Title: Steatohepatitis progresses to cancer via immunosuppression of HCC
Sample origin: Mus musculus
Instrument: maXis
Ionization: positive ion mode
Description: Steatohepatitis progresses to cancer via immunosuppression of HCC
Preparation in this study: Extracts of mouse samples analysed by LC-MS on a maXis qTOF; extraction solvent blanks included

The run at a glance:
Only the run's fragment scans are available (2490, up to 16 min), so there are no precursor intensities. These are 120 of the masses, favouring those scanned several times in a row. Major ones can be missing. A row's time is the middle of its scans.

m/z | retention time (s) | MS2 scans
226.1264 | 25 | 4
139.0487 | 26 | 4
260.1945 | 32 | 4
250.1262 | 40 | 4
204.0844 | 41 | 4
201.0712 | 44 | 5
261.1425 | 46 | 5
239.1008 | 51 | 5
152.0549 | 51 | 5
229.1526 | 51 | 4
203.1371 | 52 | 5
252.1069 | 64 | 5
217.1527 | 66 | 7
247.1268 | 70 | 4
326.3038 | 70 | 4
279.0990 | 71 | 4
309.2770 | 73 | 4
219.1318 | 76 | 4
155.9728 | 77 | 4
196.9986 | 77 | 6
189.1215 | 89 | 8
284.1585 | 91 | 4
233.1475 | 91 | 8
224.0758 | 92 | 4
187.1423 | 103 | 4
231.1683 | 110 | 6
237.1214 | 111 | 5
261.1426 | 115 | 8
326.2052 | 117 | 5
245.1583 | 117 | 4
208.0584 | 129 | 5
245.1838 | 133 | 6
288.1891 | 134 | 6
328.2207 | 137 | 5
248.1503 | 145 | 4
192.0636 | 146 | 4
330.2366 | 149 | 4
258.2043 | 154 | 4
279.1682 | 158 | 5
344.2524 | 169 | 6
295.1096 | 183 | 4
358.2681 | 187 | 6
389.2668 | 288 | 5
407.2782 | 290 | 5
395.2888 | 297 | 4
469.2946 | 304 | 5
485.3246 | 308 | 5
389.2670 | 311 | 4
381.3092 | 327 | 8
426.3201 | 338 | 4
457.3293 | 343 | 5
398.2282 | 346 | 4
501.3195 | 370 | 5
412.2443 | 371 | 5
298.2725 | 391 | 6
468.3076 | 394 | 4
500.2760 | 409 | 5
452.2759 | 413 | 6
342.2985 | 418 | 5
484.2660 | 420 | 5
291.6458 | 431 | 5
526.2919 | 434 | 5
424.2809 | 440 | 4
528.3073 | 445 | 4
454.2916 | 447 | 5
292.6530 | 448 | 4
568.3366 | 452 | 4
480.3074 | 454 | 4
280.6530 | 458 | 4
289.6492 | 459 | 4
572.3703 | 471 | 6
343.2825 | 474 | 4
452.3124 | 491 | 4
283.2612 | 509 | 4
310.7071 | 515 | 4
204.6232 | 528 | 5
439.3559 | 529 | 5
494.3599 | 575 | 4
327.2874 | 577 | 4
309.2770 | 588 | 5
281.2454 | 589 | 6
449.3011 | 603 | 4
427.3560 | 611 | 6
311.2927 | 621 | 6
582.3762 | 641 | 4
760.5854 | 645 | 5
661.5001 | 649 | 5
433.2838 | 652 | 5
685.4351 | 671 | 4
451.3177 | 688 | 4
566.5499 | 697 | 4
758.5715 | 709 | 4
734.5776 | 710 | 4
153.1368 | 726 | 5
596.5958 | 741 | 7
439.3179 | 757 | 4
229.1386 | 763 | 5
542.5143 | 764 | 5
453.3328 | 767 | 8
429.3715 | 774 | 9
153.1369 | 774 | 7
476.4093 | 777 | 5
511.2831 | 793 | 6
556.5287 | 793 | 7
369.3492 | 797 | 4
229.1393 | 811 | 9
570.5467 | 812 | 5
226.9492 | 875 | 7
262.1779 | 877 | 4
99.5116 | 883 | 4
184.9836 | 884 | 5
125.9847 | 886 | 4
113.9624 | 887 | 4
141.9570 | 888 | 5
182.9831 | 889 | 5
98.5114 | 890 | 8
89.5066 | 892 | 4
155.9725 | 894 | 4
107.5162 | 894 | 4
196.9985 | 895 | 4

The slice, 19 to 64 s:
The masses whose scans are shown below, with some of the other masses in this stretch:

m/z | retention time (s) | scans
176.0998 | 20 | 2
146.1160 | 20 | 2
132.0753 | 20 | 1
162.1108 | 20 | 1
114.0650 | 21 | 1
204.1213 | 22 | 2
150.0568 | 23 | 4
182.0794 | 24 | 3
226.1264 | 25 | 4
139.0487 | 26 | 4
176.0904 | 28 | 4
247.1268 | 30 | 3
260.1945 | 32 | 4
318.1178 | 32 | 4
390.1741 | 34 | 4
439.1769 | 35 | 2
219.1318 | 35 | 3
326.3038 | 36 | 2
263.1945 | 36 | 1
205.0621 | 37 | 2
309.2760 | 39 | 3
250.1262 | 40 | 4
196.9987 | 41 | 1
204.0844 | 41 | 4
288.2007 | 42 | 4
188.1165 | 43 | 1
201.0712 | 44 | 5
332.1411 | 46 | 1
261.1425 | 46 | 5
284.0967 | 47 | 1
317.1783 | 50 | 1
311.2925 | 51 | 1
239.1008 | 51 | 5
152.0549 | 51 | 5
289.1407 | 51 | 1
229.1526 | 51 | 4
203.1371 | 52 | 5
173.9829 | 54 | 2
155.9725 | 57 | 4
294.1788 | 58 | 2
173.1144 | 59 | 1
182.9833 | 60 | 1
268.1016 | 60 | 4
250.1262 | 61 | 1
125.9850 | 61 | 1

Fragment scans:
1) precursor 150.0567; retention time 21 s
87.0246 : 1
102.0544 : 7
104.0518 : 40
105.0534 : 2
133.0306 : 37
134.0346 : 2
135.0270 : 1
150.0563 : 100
Fragment formulas: 133.0306 C5H9O2S+, 104.0518 C4H10NS+. [M+H]+ of C5H11NO2S: Methionine, CSCCC(N)C(=O)O. Likely class: Carboxylic acids and derivatives.
Candidates for C5H11NO2S [M+H]+, with the chance of each: Methionine, CSCCC(N)C(=O)O: 0.91 | not listed: 0.09

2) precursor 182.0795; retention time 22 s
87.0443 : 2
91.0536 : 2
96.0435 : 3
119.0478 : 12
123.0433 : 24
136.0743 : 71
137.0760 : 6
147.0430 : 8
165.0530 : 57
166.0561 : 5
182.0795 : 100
Assigned product ions: 165.0530 C9H9O3+, 136.0743 C8H10NO+. Tyrosine, C9H11NO3, [M+H]+, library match (level 2). SMILES NC(Cc1ccc(O)cc1)C(=O)O. Class: Organic acids and derivatives / Carboxylic acids and derivatives.

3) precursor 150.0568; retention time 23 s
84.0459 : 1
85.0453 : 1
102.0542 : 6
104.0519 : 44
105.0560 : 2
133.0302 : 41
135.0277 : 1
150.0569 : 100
Assigned ions: 133.0302 C5H9O2S+, 104.0519 C4H10NS+, 102.0542 C4H8NO2+. [M+H]+ of C5H11NO2S: Methionine, CSCCC(N)C(=O)O. Likely class: Carboxylic acids and derivatives.
Candidates for C5H11NO2S [M+H]+, with the chance of each: Methionine, CSCCC(N)C(=O)O: 0.91 | not listed: 0.09

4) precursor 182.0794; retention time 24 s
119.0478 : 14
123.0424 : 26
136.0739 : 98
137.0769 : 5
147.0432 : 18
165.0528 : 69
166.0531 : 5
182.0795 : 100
The precursor loses H3N (ammonia) to 165.0528, CH2O2 (formic acid (or H2O + CO)) to 136.0739. Characteristic ions: 136.0739 tyrosine immonium. Putatively Tyrosine (C9H11NO3, [M+H]+): NC(Cc1ccc(O)cc1)C(=O)O. Belongs to Organic acids and derivatives / Carboxylic acids and derivatives.

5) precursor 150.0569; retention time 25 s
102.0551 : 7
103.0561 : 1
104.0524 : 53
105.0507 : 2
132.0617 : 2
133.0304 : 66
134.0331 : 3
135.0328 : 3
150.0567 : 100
Peaks explained: 133.0304 C5H9O2S+, 104.0524 C4H10NS+. [M+H]+ of C5H11NO2S: Methionine, CSCCC(N)C(=O)O. Likely class: Carboxylic acids and derivatives.
Candidates for C5H11NO2S [M+H]+, with the chance of each: Methionine, CSCCC(N)C(=O)O: 0.91 | not listed: 0.09

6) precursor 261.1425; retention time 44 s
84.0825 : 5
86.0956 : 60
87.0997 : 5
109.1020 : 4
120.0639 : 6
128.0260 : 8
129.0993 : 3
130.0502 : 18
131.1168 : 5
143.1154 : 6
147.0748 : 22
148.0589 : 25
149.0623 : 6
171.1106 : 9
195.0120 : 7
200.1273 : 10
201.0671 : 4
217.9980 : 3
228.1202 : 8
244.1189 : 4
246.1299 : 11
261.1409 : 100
C11H21N2O5+; most likely C11H20N2O5 as [M+H]+. No structure assigned. Likely class: Carboxylic acids and derivatives.
Candidates for C11H20N2O5 [M+H]+, with the chance of each: Leu-Glu, CC(C)CC(N)C(=O)NC(CCC(=O)O)C(=O)O: 0.07 | Isoleucylglutamate, CCC(C)C(N)C(=O)NC(CCC(=O)O)C(=O)O: 0.04 | not listed: 0.89

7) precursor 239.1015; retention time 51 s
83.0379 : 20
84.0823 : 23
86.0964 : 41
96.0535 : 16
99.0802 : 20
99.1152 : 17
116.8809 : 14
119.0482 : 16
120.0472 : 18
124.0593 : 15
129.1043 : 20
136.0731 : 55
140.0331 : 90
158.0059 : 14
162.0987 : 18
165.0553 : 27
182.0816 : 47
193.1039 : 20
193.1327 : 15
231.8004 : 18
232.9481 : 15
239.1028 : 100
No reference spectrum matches. No formula scored well. Small ions: 140.0331 C6H6NO3+, 99.1152 C7H15+, 99.0802 C6H11O+, 86.0964 C5H12N+.

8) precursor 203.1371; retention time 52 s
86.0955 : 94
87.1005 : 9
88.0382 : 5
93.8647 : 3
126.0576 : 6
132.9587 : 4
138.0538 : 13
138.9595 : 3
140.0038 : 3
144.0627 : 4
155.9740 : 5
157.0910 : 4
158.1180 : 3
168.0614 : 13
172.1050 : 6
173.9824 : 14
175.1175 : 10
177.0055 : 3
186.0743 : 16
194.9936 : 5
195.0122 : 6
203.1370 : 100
C9H19N2O3+; most likely C9H18N2O3 as [M+H]+. No structure assigned. This scan alone may not settle the call.

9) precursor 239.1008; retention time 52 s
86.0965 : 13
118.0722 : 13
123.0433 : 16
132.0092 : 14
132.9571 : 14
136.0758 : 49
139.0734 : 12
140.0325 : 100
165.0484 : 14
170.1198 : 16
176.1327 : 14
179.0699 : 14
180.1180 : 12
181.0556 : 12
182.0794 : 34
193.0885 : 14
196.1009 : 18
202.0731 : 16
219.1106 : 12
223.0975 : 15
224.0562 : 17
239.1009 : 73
Likely Gly-Tyr, NCC(=O)NC(Cc1ccc(O)cc1)C(=O)O or a close isomer (C11H14N2O4, [M+H]+). Likely class: Carboxylic acids and derivatives. This scan alone may not settle the call.
Candidates for C11H14N2O4 [M+H]+, with the chance of each: Gly-Tyr, NCC(=O)NC(Cc1ccc(O)cc1)C(=O)O: 0.32 | not listed: 0.68

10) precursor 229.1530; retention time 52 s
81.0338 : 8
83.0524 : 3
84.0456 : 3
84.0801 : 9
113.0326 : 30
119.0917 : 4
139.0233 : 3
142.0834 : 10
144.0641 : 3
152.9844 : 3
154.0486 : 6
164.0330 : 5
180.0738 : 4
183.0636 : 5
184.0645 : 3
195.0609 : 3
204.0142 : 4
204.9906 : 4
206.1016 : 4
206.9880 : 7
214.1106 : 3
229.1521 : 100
Best ion formula, uncertain: C11H21N2O3+. This scan alone may not settle the call.

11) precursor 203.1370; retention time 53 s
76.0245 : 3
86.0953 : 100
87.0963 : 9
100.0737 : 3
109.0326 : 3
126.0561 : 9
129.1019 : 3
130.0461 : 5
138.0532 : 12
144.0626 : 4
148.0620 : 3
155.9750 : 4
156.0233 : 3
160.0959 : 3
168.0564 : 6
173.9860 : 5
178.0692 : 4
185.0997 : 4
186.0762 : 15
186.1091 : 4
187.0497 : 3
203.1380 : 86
C9H19N2O3+; most likely C9H18N2O3 as [M+H]+. No structure assigned. Likely class: Carboxylic acids and derivatives. This scan alone may not settle the call.

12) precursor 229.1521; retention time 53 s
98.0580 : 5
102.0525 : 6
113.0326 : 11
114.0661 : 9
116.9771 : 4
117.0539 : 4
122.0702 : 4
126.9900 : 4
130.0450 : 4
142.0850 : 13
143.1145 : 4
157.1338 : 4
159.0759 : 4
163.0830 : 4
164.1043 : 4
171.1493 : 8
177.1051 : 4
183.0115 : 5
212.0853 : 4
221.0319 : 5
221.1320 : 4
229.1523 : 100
Best ion formula, uncertain: C11H21N2O3+. This scan alone may not settle the call.

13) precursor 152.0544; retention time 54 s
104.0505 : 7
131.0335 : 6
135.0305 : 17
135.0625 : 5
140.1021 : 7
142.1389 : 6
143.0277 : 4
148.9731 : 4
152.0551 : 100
Best ion formula, uncertain: C4H10NO5+. This scan alone may not settle the call.

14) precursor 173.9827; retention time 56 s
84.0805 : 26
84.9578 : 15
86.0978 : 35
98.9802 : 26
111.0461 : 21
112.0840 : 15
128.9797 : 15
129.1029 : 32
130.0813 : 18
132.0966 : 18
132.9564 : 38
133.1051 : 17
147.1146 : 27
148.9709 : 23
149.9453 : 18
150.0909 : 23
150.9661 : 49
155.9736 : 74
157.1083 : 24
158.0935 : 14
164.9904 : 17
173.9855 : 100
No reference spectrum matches. No formula scored well.

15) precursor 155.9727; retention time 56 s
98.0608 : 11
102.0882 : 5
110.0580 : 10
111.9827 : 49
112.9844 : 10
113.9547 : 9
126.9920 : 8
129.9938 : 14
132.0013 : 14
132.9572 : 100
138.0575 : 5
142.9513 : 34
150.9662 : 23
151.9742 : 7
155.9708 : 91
Likely inorganic or metal-containing ion.

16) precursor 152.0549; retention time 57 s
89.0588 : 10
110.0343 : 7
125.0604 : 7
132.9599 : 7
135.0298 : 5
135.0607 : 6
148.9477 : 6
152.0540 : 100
Best ion formula, uncertain: C4H10NO5+.

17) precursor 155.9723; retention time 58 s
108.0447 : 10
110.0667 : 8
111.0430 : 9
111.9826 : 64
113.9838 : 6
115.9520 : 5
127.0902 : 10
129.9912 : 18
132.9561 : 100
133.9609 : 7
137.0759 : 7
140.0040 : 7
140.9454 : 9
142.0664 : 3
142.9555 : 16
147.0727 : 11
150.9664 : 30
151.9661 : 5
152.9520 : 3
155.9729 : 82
Likely inorganic or metal-containing ion.

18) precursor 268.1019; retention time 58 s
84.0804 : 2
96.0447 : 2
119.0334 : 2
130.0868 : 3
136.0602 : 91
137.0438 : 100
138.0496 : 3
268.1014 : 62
Likely Adenosine, Nc1ncnc2c1ncn2C1OC(CO)C(O)C1O (C10H13N5O4, [M+H]+). Likely class: Purine nucleosides.
Candidates for C10H13N5O4 [M+H]+, with the chance of each: Adenosine, Nc1ncnc2c1ncn2C1OC(CO)C(O)C1O: 0.80 | not listed: 0.20

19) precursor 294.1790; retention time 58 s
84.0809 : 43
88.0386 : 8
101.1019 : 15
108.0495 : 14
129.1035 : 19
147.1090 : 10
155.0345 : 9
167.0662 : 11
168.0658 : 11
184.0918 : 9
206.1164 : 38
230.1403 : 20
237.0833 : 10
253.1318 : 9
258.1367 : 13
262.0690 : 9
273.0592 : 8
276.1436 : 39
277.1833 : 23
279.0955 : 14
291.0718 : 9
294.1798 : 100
Best ion formula, uncertain: C15H24N3O3+. This scan alone may not settle the call.

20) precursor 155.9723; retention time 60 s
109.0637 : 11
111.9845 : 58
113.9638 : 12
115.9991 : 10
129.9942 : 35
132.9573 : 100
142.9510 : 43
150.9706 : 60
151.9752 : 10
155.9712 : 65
Likely inorganic or metal-containing ion.

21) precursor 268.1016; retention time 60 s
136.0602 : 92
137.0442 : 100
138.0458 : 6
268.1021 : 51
[M+H]+ of C10H13N5O4; best candidate, uncertain: Adenosine, Nc1ncnc2c1ncn2C1OC(CO)C(O)C1O. Likely class: Purine nucleosides.
Candidates for C10H13N5O4 [M+H]+, with the chance of each: Adenosine, Nc1ncnc2c1ncn2C1OC(CO)C(O)C1O: 0.59 | NC1(n2cnc3c(=O)[nH]cnc32)OC(CO)CC1O: 0.03 | Nc1nncc2c1ncn2C1OC(CO)C(O)C1O: 0.03 | 2-(6-aminopurin-9-yl)-5-methoxyoxolane-3,4-diol, COC1OC(n2cnc3c(N)ncnc32)C(O)C1O: 0.03 | not listed: 0.32

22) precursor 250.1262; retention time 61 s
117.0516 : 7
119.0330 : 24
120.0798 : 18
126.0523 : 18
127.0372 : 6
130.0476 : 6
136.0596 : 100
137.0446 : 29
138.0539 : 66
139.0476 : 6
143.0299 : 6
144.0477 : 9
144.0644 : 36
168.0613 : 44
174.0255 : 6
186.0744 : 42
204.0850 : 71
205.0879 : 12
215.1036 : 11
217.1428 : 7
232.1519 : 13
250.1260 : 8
Peaks explained: 204.0850 C8H14NO5+, 136.0596 C4H10NO4+. [M+H]+ of C10H19NO6; best candidate, uncertain: CCOC1OC(CO)C(O)C(O)C1NC(C)=O. Likely class: Organooxygen compounds.
Candidates for C10H19NO6 [M+H]+, with the chance of each: CCOC1OC(CO)C(O)C(O)C1NC(C)=O: 0.61 | COC1OC(CO)C(O)C(OC)C1NC(C)=O: 0.04 | not listed: 0.35

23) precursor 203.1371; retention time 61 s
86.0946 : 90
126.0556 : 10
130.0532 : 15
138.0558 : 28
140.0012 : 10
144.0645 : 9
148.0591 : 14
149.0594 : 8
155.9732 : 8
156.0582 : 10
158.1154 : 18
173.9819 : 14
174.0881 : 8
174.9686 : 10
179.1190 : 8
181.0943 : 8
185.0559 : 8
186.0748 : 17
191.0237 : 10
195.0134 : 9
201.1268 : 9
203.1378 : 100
Composition C9H19N2O3+; not identified further. This scan alone may not settle the call.

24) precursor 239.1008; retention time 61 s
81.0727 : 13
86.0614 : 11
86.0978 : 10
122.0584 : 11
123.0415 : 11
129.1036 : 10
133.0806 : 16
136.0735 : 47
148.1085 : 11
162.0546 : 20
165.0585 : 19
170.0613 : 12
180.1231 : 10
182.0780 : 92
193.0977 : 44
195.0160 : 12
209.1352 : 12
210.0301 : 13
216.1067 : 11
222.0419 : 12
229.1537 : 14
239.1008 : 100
Peaks explained: 162.0546 C9H8NO2+, 136.0735 C8H10NO+, 122.0584 C7H8NO+. Composition C11H15N2O4+; not identified further.

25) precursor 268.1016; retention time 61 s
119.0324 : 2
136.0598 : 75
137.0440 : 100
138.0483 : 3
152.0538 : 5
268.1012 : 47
Likely Adenosine, Nc1ncnc2c1ncn2C1OC(CO)C(O)C1O (C10H13N5O4, [M+H]+). Likely class: Purine nucleosides.
Candidates for C10H13N5O4 [M+H]+, with the chance of each: Adenosine, Nc1ncnc2c1ncn2C1OC(CO)C(O)C1O: 0.80 | not listed: 0.20

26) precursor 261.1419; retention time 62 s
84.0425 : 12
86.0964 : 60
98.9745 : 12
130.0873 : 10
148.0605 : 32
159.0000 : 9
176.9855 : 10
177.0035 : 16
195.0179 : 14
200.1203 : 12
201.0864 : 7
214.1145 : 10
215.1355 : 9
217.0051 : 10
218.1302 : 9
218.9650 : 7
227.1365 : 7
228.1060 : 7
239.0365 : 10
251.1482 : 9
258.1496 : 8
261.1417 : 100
Composition C11H21N2O5+; not identified further. This scan alone may not settle the call.

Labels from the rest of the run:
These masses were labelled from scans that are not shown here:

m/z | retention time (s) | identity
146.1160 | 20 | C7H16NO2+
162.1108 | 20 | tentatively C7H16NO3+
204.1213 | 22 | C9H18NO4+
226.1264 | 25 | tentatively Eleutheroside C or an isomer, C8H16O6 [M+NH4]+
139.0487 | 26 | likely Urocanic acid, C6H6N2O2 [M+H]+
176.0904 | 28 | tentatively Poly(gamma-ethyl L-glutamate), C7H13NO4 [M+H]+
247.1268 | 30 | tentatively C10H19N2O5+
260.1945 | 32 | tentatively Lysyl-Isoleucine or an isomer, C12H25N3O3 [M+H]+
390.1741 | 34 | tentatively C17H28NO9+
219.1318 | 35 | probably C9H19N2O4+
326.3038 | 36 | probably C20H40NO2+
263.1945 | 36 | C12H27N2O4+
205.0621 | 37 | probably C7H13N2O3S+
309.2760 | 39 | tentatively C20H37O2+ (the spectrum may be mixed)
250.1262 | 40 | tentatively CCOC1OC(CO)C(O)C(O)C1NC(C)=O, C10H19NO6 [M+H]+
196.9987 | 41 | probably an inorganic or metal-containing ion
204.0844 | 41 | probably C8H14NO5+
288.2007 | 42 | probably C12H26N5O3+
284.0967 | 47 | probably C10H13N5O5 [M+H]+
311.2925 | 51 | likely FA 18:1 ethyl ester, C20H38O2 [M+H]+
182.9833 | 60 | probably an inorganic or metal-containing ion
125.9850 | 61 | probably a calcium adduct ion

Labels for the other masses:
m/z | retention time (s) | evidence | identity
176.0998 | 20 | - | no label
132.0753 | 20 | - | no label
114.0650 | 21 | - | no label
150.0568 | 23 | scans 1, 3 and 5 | Methionine, C5H11NO2S [M+H]+
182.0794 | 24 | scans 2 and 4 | putatively Tyrosine, C9H11NO3 [M+H]+
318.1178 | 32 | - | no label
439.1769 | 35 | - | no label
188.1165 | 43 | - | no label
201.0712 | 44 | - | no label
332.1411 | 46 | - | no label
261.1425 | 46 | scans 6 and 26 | probably C11H20N2O5 [M+H]+
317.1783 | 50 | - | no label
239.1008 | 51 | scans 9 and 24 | likely Gly-Tyr or an isomer, C11H14N2O4 [M+H]+
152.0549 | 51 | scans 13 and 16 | tentatively C4H10NO5+
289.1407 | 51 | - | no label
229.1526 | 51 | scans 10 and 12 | tentatively C11H21N2O3+
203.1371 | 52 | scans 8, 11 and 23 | probably C9H18N2O3 [M+H]+
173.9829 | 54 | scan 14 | no label
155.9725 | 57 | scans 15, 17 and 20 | probably an inorganic or metal-containing ion
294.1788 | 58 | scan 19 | tentatively C15H24N3O3+
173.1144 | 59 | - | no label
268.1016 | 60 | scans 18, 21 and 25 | likely Adenosine, C10H13N5O4 [M+H]+
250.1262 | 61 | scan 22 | tentatively CCOC1OC(CO)C(O)C(O)C1NC(C)=O, C10H19NO6 [M+H]+